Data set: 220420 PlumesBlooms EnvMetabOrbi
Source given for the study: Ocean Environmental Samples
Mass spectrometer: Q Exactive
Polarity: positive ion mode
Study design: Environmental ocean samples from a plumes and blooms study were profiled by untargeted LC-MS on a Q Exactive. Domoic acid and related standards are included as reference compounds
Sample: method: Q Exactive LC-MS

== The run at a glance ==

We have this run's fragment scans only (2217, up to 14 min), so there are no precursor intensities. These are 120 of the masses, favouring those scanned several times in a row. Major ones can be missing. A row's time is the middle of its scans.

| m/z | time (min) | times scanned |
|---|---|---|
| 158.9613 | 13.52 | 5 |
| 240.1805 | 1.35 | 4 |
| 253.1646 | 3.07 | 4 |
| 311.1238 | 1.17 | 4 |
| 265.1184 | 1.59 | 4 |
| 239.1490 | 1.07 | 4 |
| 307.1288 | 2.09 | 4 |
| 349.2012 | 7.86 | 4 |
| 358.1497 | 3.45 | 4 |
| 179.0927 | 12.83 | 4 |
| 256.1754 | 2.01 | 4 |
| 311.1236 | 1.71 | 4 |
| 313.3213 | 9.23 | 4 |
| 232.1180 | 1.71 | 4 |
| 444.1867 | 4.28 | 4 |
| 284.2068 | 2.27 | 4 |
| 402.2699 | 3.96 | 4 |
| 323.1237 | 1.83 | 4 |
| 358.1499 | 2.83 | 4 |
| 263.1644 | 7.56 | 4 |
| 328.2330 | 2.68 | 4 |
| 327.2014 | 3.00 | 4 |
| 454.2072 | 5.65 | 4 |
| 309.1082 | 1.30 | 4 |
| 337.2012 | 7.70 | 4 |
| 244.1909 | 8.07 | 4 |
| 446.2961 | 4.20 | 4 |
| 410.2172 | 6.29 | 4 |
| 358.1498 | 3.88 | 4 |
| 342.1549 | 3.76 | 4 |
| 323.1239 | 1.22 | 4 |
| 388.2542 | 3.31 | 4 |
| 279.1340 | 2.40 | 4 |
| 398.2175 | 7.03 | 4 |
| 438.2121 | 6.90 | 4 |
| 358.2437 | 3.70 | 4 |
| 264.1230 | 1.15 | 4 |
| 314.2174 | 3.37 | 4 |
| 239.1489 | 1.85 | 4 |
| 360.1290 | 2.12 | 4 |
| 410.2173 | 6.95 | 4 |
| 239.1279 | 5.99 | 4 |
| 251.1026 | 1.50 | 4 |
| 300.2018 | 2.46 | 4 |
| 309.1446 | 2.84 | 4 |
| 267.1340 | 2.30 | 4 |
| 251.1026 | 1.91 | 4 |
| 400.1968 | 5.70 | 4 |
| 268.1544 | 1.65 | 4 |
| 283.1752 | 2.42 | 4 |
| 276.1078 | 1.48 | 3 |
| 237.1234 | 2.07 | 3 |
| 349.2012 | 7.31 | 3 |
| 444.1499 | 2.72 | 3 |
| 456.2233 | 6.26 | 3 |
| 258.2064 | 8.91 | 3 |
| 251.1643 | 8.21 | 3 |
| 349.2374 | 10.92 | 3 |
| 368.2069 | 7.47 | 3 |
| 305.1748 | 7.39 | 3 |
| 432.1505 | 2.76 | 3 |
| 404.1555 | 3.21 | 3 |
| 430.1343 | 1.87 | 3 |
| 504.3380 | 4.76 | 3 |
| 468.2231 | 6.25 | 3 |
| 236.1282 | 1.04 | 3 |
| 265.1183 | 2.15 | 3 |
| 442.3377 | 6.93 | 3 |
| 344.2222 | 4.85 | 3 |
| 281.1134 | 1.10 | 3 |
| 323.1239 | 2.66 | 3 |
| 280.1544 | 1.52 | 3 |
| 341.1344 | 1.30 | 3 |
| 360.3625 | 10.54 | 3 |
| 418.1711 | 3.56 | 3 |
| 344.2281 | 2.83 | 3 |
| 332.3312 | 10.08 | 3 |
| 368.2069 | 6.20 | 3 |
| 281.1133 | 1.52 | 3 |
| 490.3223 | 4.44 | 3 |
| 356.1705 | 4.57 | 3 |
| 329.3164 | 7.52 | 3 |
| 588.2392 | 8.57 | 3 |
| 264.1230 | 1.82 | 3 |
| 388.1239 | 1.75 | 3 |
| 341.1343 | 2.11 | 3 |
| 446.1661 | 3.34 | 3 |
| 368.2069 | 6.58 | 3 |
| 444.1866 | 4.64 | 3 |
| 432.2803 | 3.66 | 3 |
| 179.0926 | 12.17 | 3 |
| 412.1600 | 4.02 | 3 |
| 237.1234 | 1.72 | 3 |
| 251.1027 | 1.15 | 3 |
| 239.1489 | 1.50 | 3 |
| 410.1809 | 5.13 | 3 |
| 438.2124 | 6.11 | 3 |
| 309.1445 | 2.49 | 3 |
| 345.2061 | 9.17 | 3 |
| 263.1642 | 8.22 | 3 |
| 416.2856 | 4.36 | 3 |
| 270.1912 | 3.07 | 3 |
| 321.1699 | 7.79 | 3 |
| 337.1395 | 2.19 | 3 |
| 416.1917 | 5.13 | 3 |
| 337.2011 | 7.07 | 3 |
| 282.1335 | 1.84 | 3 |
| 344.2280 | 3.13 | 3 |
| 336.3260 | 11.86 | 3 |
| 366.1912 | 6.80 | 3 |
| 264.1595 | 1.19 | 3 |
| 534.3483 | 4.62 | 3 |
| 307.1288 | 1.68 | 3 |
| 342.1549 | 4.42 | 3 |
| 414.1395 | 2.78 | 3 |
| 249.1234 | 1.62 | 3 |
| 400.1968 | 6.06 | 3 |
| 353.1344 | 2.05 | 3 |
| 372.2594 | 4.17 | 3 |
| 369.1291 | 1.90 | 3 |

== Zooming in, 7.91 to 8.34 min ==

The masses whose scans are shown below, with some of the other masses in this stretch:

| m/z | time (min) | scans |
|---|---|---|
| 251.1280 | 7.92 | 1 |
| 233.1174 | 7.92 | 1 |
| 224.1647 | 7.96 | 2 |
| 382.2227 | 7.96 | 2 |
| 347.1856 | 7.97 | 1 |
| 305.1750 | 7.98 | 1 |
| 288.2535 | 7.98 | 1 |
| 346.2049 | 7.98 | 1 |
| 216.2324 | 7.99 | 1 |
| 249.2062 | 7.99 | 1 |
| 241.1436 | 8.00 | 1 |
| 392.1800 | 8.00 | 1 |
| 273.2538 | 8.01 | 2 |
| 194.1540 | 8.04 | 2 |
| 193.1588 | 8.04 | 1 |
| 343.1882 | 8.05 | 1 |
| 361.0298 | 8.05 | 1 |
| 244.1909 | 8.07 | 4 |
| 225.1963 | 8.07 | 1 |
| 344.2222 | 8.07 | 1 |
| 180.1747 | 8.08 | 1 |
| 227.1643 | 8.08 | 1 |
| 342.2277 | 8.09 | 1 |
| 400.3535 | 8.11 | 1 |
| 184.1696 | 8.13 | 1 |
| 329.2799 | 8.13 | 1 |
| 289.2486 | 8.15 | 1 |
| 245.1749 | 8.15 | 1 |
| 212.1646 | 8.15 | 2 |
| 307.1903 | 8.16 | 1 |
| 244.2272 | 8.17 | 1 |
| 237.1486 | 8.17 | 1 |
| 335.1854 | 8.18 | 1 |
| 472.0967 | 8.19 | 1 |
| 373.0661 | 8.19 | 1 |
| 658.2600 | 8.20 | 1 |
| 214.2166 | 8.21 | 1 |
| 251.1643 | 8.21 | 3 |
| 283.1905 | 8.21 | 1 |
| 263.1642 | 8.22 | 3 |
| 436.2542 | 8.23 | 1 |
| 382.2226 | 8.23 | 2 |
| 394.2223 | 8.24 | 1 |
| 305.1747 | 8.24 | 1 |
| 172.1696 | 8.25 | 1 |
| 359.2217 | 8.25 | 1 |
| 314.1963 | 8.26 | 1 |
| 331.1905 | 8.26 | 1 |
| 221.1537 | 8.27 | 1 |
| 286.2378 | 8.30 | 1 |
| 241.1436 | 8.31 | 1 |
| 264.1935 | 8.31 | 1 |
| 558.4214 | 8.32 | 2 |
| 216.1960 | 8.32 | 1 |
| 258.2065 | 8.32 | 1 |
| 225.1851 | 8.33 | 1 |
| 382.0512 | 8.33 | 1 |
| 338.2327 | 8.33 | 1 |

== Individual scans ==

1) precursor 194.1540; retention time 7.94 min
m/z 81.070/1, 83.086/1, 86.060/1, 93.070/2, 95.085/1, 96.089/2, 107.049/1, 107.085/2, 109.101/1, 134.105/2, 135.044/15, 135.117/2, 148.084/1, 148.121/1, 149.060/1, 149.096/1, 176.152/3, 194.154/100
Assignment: Ion formula probably C12H20NO+.

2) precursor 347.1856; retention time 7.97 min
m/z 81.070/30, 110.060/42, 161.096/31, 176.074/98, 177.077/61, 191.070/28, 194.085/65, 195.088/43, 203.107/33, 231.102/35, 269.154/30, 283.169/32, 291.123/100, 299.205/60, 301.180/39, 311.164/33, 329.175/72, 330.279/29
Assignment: Precursor loses H2O to 329.175, 2 H2O to 311.164, CH2O2 to 301.180, C4H8 to 291.123. Small ions: 110.060 C6H8NO+, 81.070 C6H9+. No formula scored well. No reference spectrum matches.

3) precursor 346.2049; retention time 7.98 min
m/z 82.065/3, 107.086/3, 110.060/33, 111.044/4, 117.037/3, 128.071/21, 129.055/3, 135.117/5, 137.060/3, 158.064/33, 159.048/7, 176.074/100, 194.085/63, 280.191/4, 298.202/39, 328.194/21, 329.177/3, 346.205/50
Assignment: Ion formula probably C17H32NO4S+.
Annotated peaks: 346.205 C17H32NO4S+ (precursor) | 328.194 C17H30NO3S+ loss of H2O | 298.202 C16H28NO4+ loss of CH4S | 194.085 C7H16NO3S+ | 176.074 C7H14NO2S+ | 159.048 C7H11O2S+ | 158.064 C7H12NOS+ | 135.117 C10H15+ | 128.071 C6H10NO2+ | 110.060 C6H8NO+

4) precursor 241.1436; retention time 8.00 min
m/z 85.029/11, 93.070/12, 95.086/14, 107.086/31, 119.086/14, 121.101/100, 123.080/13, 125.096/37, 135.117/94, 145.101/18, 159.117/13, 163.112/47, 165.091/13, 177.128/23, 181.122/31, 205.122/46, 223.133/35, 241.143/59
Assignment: Likely formula C13H20O4 ([M+H]+, ion C13H21O4+).
Annotated peaks: 241.143 C13H21O4+ (precursor) | 223.133 C13H19O3+ loss of H2O | 205.122 C13H17O2+ loss of 2 H2O | 181.122 C11H17O2+ loss of C2H4O2 | 177.128 C12H17O+ loss of CH2O2 + H2O | 165.091 C10H13O2+ loss of C3H8O2 | 163.112 C11H15O+ loss of C2H6O3 | 159.117 C12H15+ | 145.101 C11H13+ | 135.117 C10H15+ | 125.096 C8H13O+ | 123.080 C8H11O+ | 121.101 C9H13+ | 119.086 C9H11+ | 107.086 C8H11+ | 95.086 C7H11+ | 93.070 C7H9+ | 85.029 C4H5O2+

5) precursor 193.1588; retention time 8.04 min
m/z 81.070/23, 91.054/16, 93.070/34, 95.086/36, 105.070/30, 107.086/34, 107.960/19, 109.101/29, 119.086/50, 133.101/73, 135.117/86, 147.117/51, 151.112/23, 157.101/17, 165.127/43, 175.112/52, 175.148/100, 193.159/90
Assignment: The ion is C13H21O+.
Annotated peaks: 193.159 C13H21O+ (precursor) | 175.148 C13H19+ loss of H2O | 165.127 C11H17O+ loss of C2H4 | 151.112 C10H15O+ loss of C3H6 | 147.117 C11H15+ loss of C2H6O | 135.117 C10H15+ loss of C3H6O | 133.101 C10H13+ loss of C3H8O | 119.086 C9H11+ loss of C4H10O | 109.101 C8H13+ loss of C5H8O | 107.086 C8H11+ loss of C5H10O | 105.070 C8H9+ loss of C5H12O | 95.086 C7H11+ loss of C6H10O | 93.070 C7H9+ | 91.054 C7H7+ | 81.070 C6H9+

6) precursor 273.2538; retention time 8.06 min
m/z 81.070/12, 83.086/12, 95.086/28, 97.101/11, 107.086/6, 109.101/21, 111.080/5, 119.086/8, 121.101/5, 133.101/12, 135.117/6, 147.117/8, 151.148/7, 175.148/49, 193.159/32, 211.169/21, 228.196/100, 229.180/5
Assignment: Ion formula probably C15H33N2O2+. This spectrum alone may not be enough to confirm it.
Annotated peaks: 228.196 C13H26NO2+ loss of C2H7N | 147.117 C11H15+ | 135.117 C10H15+ | 133.101 C10H13+ | 121.101 C9H13+ | 119.086 C9H11+ | 111.080 C7H11O+ | 109.101 C8H13+ | 107.086 C8H11+ | 97.101 C7H13+ | 95.086 C7H11+ | 83.086 C6H11+ | 81.070 C6H9+

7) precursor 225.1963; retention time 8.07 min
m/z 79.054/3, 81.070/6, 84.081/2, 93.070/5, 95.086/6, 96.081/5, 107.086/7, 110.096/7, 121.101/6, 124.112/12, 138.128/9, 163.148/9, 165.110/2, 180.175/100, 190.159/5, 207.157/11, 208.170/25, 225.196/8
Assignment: The ion is C13H25N2O+.
Annotated peaks: 225.196 C13H25N2O+ (precursor) | 208.170 C13H22NO+ loss of NH3 | 190.159 C13H20N+ loss of H2O + NH3 | 180.175 C12H22N+ loss of CH3NO | 163.148 C12H19+ loss of CH6N2O | 138.128 C9H16N+ loss of C4H9NO | 124.112 C8H14N+ | 121.101 C9H13+ | 110.096 C7H12N+ | 107.086 C8H11+ | 96.081 C6H10N+ | 95.086 C7H11+ | 93.070 C7H9+ | 81.070 C6H9+

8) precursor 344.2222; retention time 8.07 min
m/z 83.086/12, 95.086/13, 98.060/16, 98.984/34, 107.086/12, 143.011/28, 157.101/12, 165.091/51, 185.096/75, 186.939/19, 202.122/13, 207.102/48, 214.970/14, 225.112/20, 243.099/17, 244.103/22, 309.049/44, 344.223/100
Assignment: The ion is C21H30NO3+.
Annotated peaks: 344.223 C21H30NO3+ (precursor) | 207.102 C12H15O3+ | 202.122 C13H16NO+ | 185.096 C13H13O+ | 165.091 C10H13O2+ | 157.101 C12H13+ | 107.086 C8H11+ | 98.060 C5H8NO+ | 95.086 C7H11+ | 83.086 C6H11+

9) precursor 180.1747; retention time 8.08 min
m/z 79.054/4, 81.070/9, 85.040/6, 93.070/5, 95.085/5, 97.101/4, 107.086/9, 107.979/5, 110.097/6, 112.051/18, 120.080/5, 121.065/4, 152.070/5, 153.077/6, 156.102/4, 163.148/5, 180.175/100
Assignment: Likely formula C12H21N ([M+H]+, ion C12H22N+).

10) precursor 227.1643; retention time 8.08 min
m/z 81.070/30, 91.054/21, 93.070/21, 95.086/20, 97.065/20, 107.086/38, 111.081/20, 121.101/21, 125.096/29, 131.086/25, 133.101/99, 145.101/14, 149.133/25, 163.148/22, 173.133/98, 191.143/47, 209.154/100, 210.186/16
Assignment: The ion is C13H23O3+.
Annotated peaks: 209.154 C13H21O2+ loss of H2O | 191.143 C13H19O+ loss of 2 H2O | 173.133 C13H17+ loss of 3 H2O | 163.148 C12H19+ loss of CH2O2 + H2O | 149.133 C11H17+ loss of C2H6O3 | 145.101 C11H13+ | 133.101 C10H13+ | 131.086 C10H11+ | 125.096 C8H13O+ | 121.101 C9H13+ | 111.081 C7H11O+ | 107.086 C8H11+ | 97.065 C6H9O+ | 95.086 C7H11+ | 93.070 C7H9+ | 91.054 C7H7+ | 81.070 C6H9+

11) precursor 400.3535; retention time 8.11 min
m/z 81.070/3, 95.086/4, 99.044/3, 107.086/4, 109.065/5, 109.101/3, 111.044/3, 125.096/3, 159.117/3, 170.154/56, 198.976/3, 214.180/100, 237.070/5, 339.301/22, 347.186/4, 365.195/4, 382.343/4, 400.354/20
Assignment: Likely formula C22H45N3O3 ([M+H]+, ion C22H46N3O3+).
Possible structures for C22H45N3O3 [M+H]+ (probability): CCCCCCCC(=O)NCCN(CCO)CCNC(=O)CCCCCCC (0.21) | CCCCCCCC(=O)NCCNCCN(CCO)C(=O)CCCCCCC (in silico) (0.03) | something else (0.76)
Annotated peaks: 400.354 C22H46N3O3+ (precursor) | 339.301 C20H39N2O2+ loss of C2H7NO | 214.180 C12H24NO2+ | 170.154 C10H20NO+ | 109.065 C7H9O+

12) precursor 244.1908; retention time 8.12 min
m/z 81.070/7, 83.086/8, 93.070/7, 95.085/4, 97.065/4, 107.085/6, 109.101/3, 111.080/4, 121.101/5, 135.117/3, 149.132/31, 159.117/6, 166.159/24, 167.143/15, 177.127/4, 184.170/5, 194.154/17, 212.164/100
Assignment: The ion is C13H26NO3+.
Annotated peaks: 212.164 C12H22NO2+ loss of CH4O | 194.154 C12H20NO+ | 184.170 C11H22NO+ loss of C2H4O2 | 177.127 C12H17O+ | 167.143 C11H19O+ loss of C2H7NO2 | 166.159 C11H20N+ loss of C2H6O3 | 159.117 C12H15+ | 149.132 C11H17+ | 121.101 C9H13+ | 107.085 C8H11+ | 93.070 C7H9+ | 83.086 C6H11+ | 81.070 C6H9+

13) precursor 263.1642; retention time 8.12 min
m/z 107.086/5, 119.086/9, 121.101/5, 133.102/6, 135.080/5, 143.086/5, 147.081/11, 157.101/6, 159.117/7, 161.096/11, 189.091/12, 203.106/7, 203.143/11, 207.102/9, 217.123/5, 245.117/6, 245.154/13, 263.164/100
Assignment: The ion is C16H23O3+.
Annotated peaks: 263.164 C16H23O3+ (precursor) | 245.154 C16H21O2+ loss of H2O | 217.123 C14H17O2+ loss of C2H6O | 207.102 C12H15O3+ loss of C4H8 | 203.143 C14H19O+ loss of C2H4O2 | 203.106 C13H15O2+ loss of C3H8O | 189.091 C12H13O2+ loss of C4H10O | 161.096 C11H13O+ | 159.117 C12H15+ | 157.101 C12H13+ | 147.081 C10H11O+ | 143.086 C11H11+ | 135.080 C9H11O+ | 133.102 C10H13+ | 121.101 C9H13+ | 119.086 C9H11+ | 107.086 C8H11+

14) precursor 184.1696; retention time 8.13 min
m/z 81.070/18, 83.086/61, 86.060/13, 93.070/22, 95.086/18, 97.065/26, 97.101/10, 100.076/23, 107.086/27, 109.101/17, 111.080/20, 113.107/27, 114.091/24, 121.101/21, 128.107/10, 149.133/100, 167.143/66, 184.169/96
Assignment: The ion is C11H22NO+.
Possible structures for C11H23NO2 [M+H-H2O]+ (probability): 3-hydroxyundecanamide, CCCCCCCCC(O)CC(N)=O (0.05) | something else (0.95)
Annotated peaks: 184.169 C11H22NO+ (precursor) | 167.143 C11H19O+ loss of NH3 | 149.133 C11H17+ loss of H2O + NH3 | 128.107 C7H14NO+ loss of C4H8 | 121.101 C9H13+ | 114.091 C6H12NO+ loss of C5H10 | 111.080 C7H11O+ loss of C4H11N | 109.101 C8H13+ loss of C3H9NO | 107.086 C8H11+ | 100.076 C5H10NO+ loss of C6H12 | 97.101 C7H13+ loss of C4H9NO | 97.065 C6H9O+ loss of C5H13N | 95.086 C7H11+ loss of C4H11NO | 93.070 C7H9+ | 86.060 C4H8NO+ loss of C7H14 | 83.086 C6H11+ | 81.070 C6H9+

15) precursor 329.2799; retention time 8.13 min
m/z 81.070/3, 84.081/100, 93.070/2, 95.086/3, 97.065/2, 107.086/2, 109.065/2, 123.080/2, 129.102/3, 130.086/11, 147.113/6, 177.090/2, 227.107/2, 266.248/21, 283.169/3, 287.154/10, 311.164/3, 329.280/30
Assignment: [M+H]+ of C18H36N2O3. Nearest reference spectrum Lauroyl Lysine, CCCCCCCCCCCC(=O)NCCCCC(N)C(=O)O; the fit is partial, so an isomer is as likely. The spectrum does not place double bonds or branches.
Annotated peaks: 329.280 C18H37N2O3+ (precursor) | 266.248 C17H32NO+ loss of CH5NO2 | 147.113 C6H15N2O2+ | 130.086 C6H12NO2+ | 129.102 C6H13N2O+ | 84.081 C5H10N+

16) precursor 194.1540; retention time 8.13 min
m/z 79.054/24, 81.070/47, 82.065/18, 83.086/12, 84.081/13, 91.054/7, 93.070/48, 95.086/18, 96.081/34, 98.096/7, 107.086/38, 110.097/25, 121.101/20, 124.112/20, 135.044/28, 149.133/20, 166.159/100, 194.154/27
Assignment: The ion is C12H20NO+.
Annotated peaks: 194.154 C12H20NO+ (precursor) | 166.159 C11H20N+ loss of CO | 149.133 C11H17+ loss of CH3NO | 124.112 C8H14N+ loss of C4H6O | 121.101 C9H13+ loss of C3H7NO | 110.097 C7H12N+ loss of C5H8O | 107.086 C8H11+ loss of C4H9NO | 98.096 C6H12N+ loss of C6H8O | 96.081 C6H10N+ loss of C6H10O | 95.086 C7H11+ loss of C5H9NO | 93.070 C7H9+ | 91.054 C7H7+ | 84.081 C5H10N+ | 83.086 C6H11+ | 82.065 C5H8N+ | 81.070 C6H9+ | 79.054 C6H7+

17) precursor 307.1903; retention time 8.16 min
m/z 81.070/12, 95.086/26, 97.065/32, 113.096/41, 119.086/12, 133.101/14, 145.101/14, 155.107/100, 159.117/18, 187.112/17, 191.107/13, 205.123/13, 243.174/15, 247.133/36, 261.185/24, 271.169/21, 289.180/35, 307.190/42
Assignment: The ion is C18H27O4+.
Annotated peaks: 307.190 C18H27O4+ (precursor) | 289.180 C18H25O3+ loss of H2O | 271.169 C18H23O2+ loss of 2 H2O | 261.185 C17H25O2+ loss of CH2O2 | 247.133 C15H19O3+ loss of C3H8O | 243.174 C17H23O+ loss of CH2O2 + H2O | 205.123 C13H17O2+ | 191.107 C12H15O2+ | 187.112 C13H15O+ | 159.117 C12H15+ | 155.107 C9H15O2+ | 145.101 C11H13+ | 133.101 C10H13+ | 119.086 C9H11+ | 113.096 C7H13O+ | 97.065 C6H9O+ | 95.086 C7H11+ | 81.070 C6H9+

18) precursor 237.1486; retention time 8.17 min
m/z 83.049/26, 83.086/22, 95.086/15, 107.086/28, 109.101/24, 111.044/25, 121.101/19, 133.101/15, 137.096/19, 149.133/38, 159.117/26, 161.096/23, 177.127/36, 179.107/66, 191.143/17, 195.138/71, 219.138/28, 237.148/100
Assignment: Likely formula C14H20O3 ([M+H]+, ion C14H21O3+).
Annotated peaks: 237.148 C14H21O3+ (precursor) | 219.138 C14H19O2+ loss of H2O | 195.138 C12H19O2+ loss of C2H2O | 191.143 C13H19O+ loss of CH2O2 | 179.107 C11H15O2+ loss of C3H6O | 177.127 C12H17O+ loss of C2H4O2 | 161.096 C11H13O+ loss of C3H8O2 | 159.117 C12H15+ loss of C2H6O3 | 149.133 C11H17+ loss of C3H4O3 | 137.096 C9H13O+ | 133.101 C10H13+ | 121.101 C9H13+ | 111.044 C6H7O2+ | 109.101 C8H13+ | 107.086 C8H11+ | 95.086 C7H11+ | 83.086 C6H11+ | 83.049 C5H7O+

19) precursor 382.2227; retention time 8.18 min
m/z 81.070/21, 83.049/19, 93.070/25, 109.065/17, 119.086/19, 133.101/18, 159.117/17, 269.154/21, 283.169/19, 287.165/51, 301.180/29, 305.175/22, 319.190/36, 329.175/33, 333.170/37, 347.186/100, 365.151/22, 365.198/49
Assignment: Likely formula C20H28O6 ([M+NH4]+, ion C20H32NO6+).
Annotated peaks: 347.186 C20H27O5+ loss of H2O + NH3 | 333.170 C19H25O5+ | 329.175 C20H25O4+ loss of 2 H2O + NH3 | 319.190 C19H27O4+ loss of CH5NO2 | 305.175 C18H25O4+ loss of C2H7NO2 | 301.180 C19H25O3+ | 287.165 C18H23O3+ | 283.169 C19H23O2+ | 269.154 C18H21O2+ | 159.117 C12H15+ | 133.101 C10H13+ | 119.086 C9H11+ | 109.065 C7H9O+ | 93.070 C7H9+ | 83.049 C5H7O+ | 81.070 C6H9+

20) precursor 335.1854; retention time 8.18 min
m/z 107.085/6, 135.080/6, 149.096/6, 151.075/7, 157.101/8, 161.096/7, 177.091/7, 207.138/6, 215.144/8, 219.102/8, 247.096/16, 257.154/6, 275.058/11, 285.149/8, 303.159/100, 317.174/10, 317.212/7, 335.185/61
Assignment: The ion is C19H27O5+.
Annotated peaks: 335.185 C19H27O5+ (precursor) | 317.174 C19H25O4+ loss of H2O | 303.159 C18H23O4+ loss of CH4O | 285.149 C18H21O3+ | 257.154 C17H21O2+ loss of C2H6O3 | 247.096 C14H15O4+ loss of C5H12O | 219.102 C13H15O3+ | 215.144 C15H19O+ | 207.138 C13H19O2+ | 177.091 C11H13O2+ | 161.096 C11H13O+ | 157.101 C12H13+ | 151.075 C9H11O2+ | 149.096 C10H13O+ | 135.080 C9H11O+ | 107.085 C8H11+

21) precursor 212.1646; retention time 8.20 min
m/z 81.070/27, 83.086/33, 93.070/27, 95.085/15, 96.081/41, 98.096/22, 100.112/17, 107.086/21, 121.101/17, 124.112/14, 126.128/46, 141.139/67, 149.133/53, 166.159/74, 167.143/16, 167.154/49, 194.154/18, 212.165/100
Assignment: The ion is C12H22NO2+.
Annotated peaks: 212.165 C12H22NO2+ (precursor) | 194.154 C12H20NO+ loss of H2O | 167.143 C11H19O+ loss of CH3NO | 166.159 C11H20N+ loss of CH2O2 | 149.133 C11H17+ loss of CH5NO2 | 126.128 C8H16N+ loss of C4H6O2 | 124.112 C8H14N+ loss of C4H8O2 | 121.101 C9H13+ loss of C3H9NO2 | 107.086 C8H11+ | 100.112 C6H14N+ | 98.096 C6H12N+ | 96.081 C6H10N+ | 95.085 C7H11+ | 93.070 C7H9+ | 83.086 C6H11+ | 81.070 C6H9+

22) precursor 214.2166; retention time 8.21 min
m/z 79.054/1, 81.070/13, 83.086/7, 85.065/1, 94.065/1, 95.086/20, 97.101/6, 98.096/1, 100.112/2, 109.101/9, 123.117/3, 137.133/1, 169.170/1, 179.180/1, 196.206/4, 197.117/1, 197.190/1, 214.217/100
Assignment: Likely formula C13H27NO ([M+H]+, ion C13H28NO+).
Possible structures for C13H27NO [M+H]+ (probability): 2-aminotridec-4-en-1-ol, CCCCCCCCC=CCC(N)CO (0.23) | 13-aminotridecan-2-one, CC(=O)CCCCCCCCCCCN (0.13) | 11-(oxiran-2-yl)undecan-1-amine, NCCCCCCCCCCCC1CO1 (0.08) | something else (0.56)
Annotated peaks: 214.217 C13H28NO+ (precursor) | 196.206 C13H26N+ loss of H2O | 137.133 C10H17+ | 109.101 C8H13+ | 100.112 C6H14N+ | 97.101 C7H13+ | 95.086 C7H11+ | 83.086 C6H11+ | 81.070 C6H9+

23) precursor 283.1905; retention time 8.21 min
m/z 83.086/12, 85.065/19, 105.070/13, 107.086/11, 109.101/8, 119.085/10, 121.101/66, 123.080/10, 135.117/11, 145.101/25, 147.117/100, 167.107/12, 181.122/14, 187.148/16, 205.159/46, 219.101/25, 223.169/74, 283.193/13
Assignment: Likely formula C16H26O4 ([M+H]+, ion C16H27O4+).
Annotated peaks: 283.193 C16H27O4+ (precursor) | 223.169 C14H23O2+ loss of C2H4O2 | 205.159 C14H21O+ loss of C2H6O3 | 187.148 C14H19+ | 181.122 C11H17O2+ | 167.107 C10H15O2+ | 147.117 C11H15+ | 145.101 C11H13+ | 135.117 C10H15+ | 123.080 C8H11O+ | 121.101 C9H13+ | 119.085 C9H11+ | 109.101 C8H13+ | 107.086 C8H11+ | 105.070 C8H9+ | 85.065 C5H9O+ | 83.086 C6H11+

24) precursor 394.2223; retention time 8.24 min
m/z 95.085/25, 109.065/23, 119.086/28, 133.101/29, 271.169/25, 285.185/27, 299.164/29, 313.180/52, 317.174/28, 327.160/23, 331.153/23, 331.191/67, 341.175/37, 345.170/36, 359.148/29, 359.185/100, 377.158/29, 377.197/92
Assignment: Likely formula C21H28O6 ([M+NH4]+, ion C21H32NO6+).
Annotated peaks: 377.197 C21H29O6+ loss of NH3 | 359.185 C21H27O5+ loss of H2O + NH3 | 345.170 C20H25O5+ | 341.175 C21H25O4+ loss of 2 H2O + NH3 | 331.191 C20H27O4+ loss of CH5NO2 | 327.160 C20H23O4+ | 317.174 C19H25O4+ loss of C2H7NO2 | 313.180 C20H25O3+ | 299.164 C19H23O3+ | 285.185 C19H25O2+ | 271.169 C18H23O2+ | 133.101 C10H13+ | 119.086 C9H11+ | 109.065 C7H9O+ | 95.085 C7H11+

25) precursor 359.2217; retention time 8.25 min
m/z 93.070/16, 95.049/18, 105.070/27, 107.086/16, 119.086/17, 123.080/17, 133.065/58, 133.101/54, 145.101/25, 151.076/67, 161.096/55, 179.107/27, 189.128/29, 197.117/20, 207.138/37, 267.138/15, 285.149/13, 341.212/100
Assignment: The ion is C22H31O4+.
Annotated peaks: 341.212 C22H29O3+ loss of H2O | 285.149 C18H21O3+ loss of C4H10O | 207.138 C13H19O2+ | 197.117 C11H17O3+ | 189.128 C13H17O+ | 179.107 C11H15O2+ | 161.096 C11H13O+ | 151.076 C9H11O2+ | 145.101 C11H13+ | 133.101 C10H13+ | 133.065 C9H9O+ | 123.080 C8H11O+ | 119.086 C9H11+ | 107.086 C8H11+ | 105.070 C8H9+ | 95.049 C6H7O+ | 93.070 C7H9+

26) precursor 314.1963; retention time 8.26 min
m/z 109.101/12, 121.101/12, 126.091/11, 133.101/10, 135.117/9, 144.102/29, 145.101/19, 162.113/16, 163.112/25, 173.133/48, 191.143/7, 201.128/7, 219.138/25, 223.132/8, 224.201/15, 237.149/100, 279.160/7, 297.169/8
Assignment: The ion is C16H28NO5+.
Annotated peaks: 297.169 C16H25O5+ loss of NH3 | 279.160 C16H23O4+ loss of H2O + NH3 | 237.149 C14H21O3+ loss of C2H7NO2 | 224.201 C14H26NO+ loss of C2H2O4 | 223.132 C13H19O3+ loss of C3H9NO2 | 219.138 C14H19O2+ | 201.128 C14H17O+ | 191.143 C13H19O+ | 173.133 C13H17+ | 163.112 C11H15O+ | 162.113 C7H16NO3+ | 145.101 C11H13+ | 135.117 C10H15+ | 133.101 C10H13+ | 121.101 C9H13+ | 109.101 C8H13+

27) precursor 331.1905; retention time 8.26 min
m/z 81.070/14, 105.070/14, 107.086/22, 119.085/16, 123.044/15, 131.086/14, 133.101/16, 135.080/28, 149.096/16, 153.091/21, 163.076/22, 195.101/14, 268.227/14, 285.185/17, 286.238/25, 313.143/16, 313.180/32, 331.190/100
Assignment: The ion is C20H27O4+.
Annotated peaks: 331.190 C20H27O4+ (precursor) | 313.180 C20H25O3+ loss of H2O | 285.185 C19H25O2+ loss of CH2O2 | 195.101 C11H15O3+ | 163.076 C10H11O2+ | 153.091 C9H13O2+ | 149.096 C10H13O+ | 135.080 C9H11O+ | 133.101 C10H13+ | 131.086 C10H11+ | 123.044 C7H7O2+ | 119.085 C9H11+ | 107.086 C8H11+ | 105.070 C8H9+ | 81.070 C6H9+

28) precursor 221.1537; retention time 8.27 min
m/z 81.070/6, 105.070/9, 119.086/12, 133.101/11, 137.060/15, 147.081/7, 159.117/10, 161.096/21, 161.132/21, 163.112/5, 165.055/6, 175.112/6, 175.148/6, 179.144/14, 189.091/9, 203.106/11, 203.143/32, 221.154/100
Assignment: The ion is C14H21O2+.
Annotated peaks: 221.154 C14H21O2+ (precursor) | 203.143 C14H19O+ loss of H2O | 179.144 C12H19O+ loss of C2H2O | 175.148 C13H19+ loss of CH2O2 | 175.112 C12H15O+ loss of C2H6O | 163.112 C11H15O+ loss of C3H6O | 161.132 C12H17+ loss of C2H4O2 | 161.096 C11H13O+ loss of C3H8O | 159.117 C12H15+ loss of C2H6O2 | 147.081 C10H11O+ loss of C4H10O | 137.060 C8H9O2+ loss of C6H12 | 133.101 C10H13+ loss of C4H8O2 | 119.086 C9H11+ | 105.070 C8H9+ | 81.070 C6H9+

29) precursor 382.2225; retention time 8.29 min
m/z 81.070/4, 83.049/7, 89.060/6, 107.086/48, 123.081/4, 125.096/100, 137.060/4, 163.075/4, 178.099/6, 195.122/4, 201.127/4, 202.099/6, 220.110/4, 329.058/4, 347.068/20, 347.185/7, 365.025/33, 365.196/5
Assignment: Likely formula C20H28O6 ([M+NH4]+, ion C20H32NO6+).
Annotated peaks: 365.196 C20H29O6+ loss of NH3 | 347.185 C20H27O5+ loss of H2O + NH3 | 201.127 C14H17O+ | 195.122 C8H19O5+ | 137.060 C8H9O2+ | 125.096 C8H13O+ | 123.081 C8H11O+ | 107.086 C8H11+ | 89.060 C4H9O2+ | 83.049 C5H7O+ | 81.070 C6H9+

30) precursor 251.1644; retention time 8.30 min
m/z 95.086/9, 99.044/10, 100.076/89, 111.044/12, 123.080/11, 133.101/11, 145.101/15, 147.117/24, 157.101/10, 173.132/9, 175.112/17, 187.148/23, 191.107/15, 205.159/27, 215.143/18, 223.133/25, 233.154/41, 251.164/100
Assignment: Likely formula C15H22O3 ([M+H]+, ion C15H23O3+).
Annotated peaks: 251.164 C15H23O3+ (precursor) | 233.154 C15H21O2+ loss of H2O | 223.133 C13H19O3+ loss of C2H4 | 215.143 C15H19O+ loss of 2 H2O | 205.159 C14H21O+ loss of CH2O2 | 191.107 C12H15O2+ loss of C3H8O | 187.148 C14H19+ loss of CH2O2 + H2O | 175.112 C12H15O+ loss of C3H8O2 | 173.132 C13H17+ loss of C2H6O3 | 157.101 C12H13+ | 147.117 C11H15+ | 145.101 C11H13+ | 133.101 C10H13+ | 123.080 C8H11O+ | 111.044 C6H7O2+ | 99.044 C5H7O2+ | 95.086 C7H11+

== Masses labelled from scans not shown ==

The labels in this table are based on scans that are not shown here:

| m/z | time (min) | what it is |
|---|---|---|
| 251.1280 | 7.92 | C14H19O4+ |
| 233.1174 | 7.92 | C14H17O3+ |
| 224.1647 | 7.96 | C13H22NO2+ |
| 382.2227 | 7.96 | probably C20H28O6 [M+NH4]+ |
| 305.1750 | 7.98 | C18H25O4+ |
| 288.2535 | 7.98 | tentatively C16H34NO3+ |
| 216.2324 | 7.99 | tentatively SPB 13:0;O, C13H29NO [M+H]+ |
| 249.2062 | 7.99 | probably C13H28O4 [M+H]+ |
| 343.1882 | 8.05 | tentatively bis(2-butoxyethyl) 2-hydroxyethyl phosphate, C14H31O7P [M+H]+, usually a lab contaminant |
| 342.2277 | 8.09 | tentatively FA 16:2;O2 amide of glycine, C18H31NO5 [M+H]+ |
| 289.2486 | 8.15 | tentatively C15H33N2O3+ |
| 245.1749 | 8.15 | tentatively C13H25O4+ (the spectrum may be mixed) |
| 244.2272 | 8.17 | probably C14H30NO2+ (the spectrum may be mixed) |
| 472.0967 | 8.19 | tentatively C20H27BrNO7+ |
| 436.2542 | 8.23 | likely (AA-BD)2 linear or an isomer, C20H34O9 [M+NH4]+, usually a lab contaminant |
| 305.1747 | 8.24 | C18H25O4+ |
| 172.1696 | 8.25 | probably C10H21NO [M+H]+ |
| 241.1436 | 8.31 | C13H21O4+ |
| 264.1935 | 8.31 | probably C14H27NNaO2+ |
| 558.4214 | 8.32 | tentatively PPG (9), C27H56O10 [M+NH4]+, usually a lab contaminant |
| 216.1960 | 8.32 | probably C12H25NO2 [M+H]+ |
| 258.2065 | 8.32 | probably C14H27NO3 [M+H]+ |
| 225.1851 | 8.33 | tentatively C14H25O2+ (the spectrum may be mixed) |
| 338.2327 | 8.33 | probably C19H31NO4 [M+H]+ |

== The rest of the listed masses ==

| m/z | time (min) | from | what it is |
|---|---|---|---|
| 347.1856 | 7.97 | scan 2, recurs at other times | unknown (perhaps background, or a peak's tail) |
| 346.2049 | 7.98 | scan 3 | tentatively C17H32NO4S+ |
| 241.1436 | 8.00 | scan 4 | probably C13H20O4 [M+H]+ |
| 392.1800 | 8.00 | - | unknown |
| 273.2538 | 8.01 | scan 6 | tentatively C15H33N2O2+ |
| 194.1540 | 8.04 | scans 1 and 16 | tentatively C12H20NO+ |
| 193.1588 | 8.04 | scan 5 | C13H21O+ |
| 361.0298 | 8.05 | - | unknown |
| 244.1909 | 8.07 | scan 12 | C13H26NO3+ |
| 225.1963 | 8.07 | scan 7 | C13H25N2O+ |
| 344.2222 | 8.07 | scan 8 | C21H30NO3+ |
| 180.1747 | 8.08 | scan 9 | probably C12H21N [M+H]+ |
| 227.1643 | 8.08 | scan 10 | C13H23O3+ |
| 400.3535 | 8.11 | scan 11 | probably C22H45N3O3 [M+H]+ |
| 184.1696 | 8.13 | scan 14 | C11H22NO+ |
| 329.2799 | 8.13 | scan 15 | tentatively Lauroyl Lysine or an isomer, C18H36N2O3 [M+H]+ |
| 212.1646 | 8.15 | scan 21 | C12H22NO2+ |
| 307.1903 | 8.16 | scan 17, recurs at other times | C18H27O4+ (perhaps background, or a peak's tail) |
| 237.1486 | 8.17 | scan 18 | probably C14H20O3 [M+H]+ |
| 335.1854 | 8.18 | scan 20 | C19H27O5+ |
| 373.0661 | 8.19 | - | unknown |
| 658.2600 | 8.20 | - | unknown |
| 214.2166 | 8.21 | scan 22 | probably C13H27NO [M+H]+ |
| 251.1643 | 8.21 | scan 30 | probably C15H22O3 [M+H]+ |
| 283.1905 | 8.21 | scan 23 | probably C16H26O4 [M+H]+ |
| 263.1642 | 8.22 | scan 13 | C16H23O3+ |
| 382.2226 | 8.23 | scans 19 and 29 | probably C20H28O6 [M+NH4]+ |
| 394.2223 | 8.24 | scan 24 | probably C21H28O6 [M+NH4]+ |
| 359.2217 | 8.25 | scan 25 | C22H31O4+ |
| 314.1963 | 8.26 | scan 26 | C16H28NO5+ |
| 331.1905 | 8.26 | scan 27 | C20H27O4+ |
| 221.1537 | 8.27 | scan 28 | C14H21O2+ |
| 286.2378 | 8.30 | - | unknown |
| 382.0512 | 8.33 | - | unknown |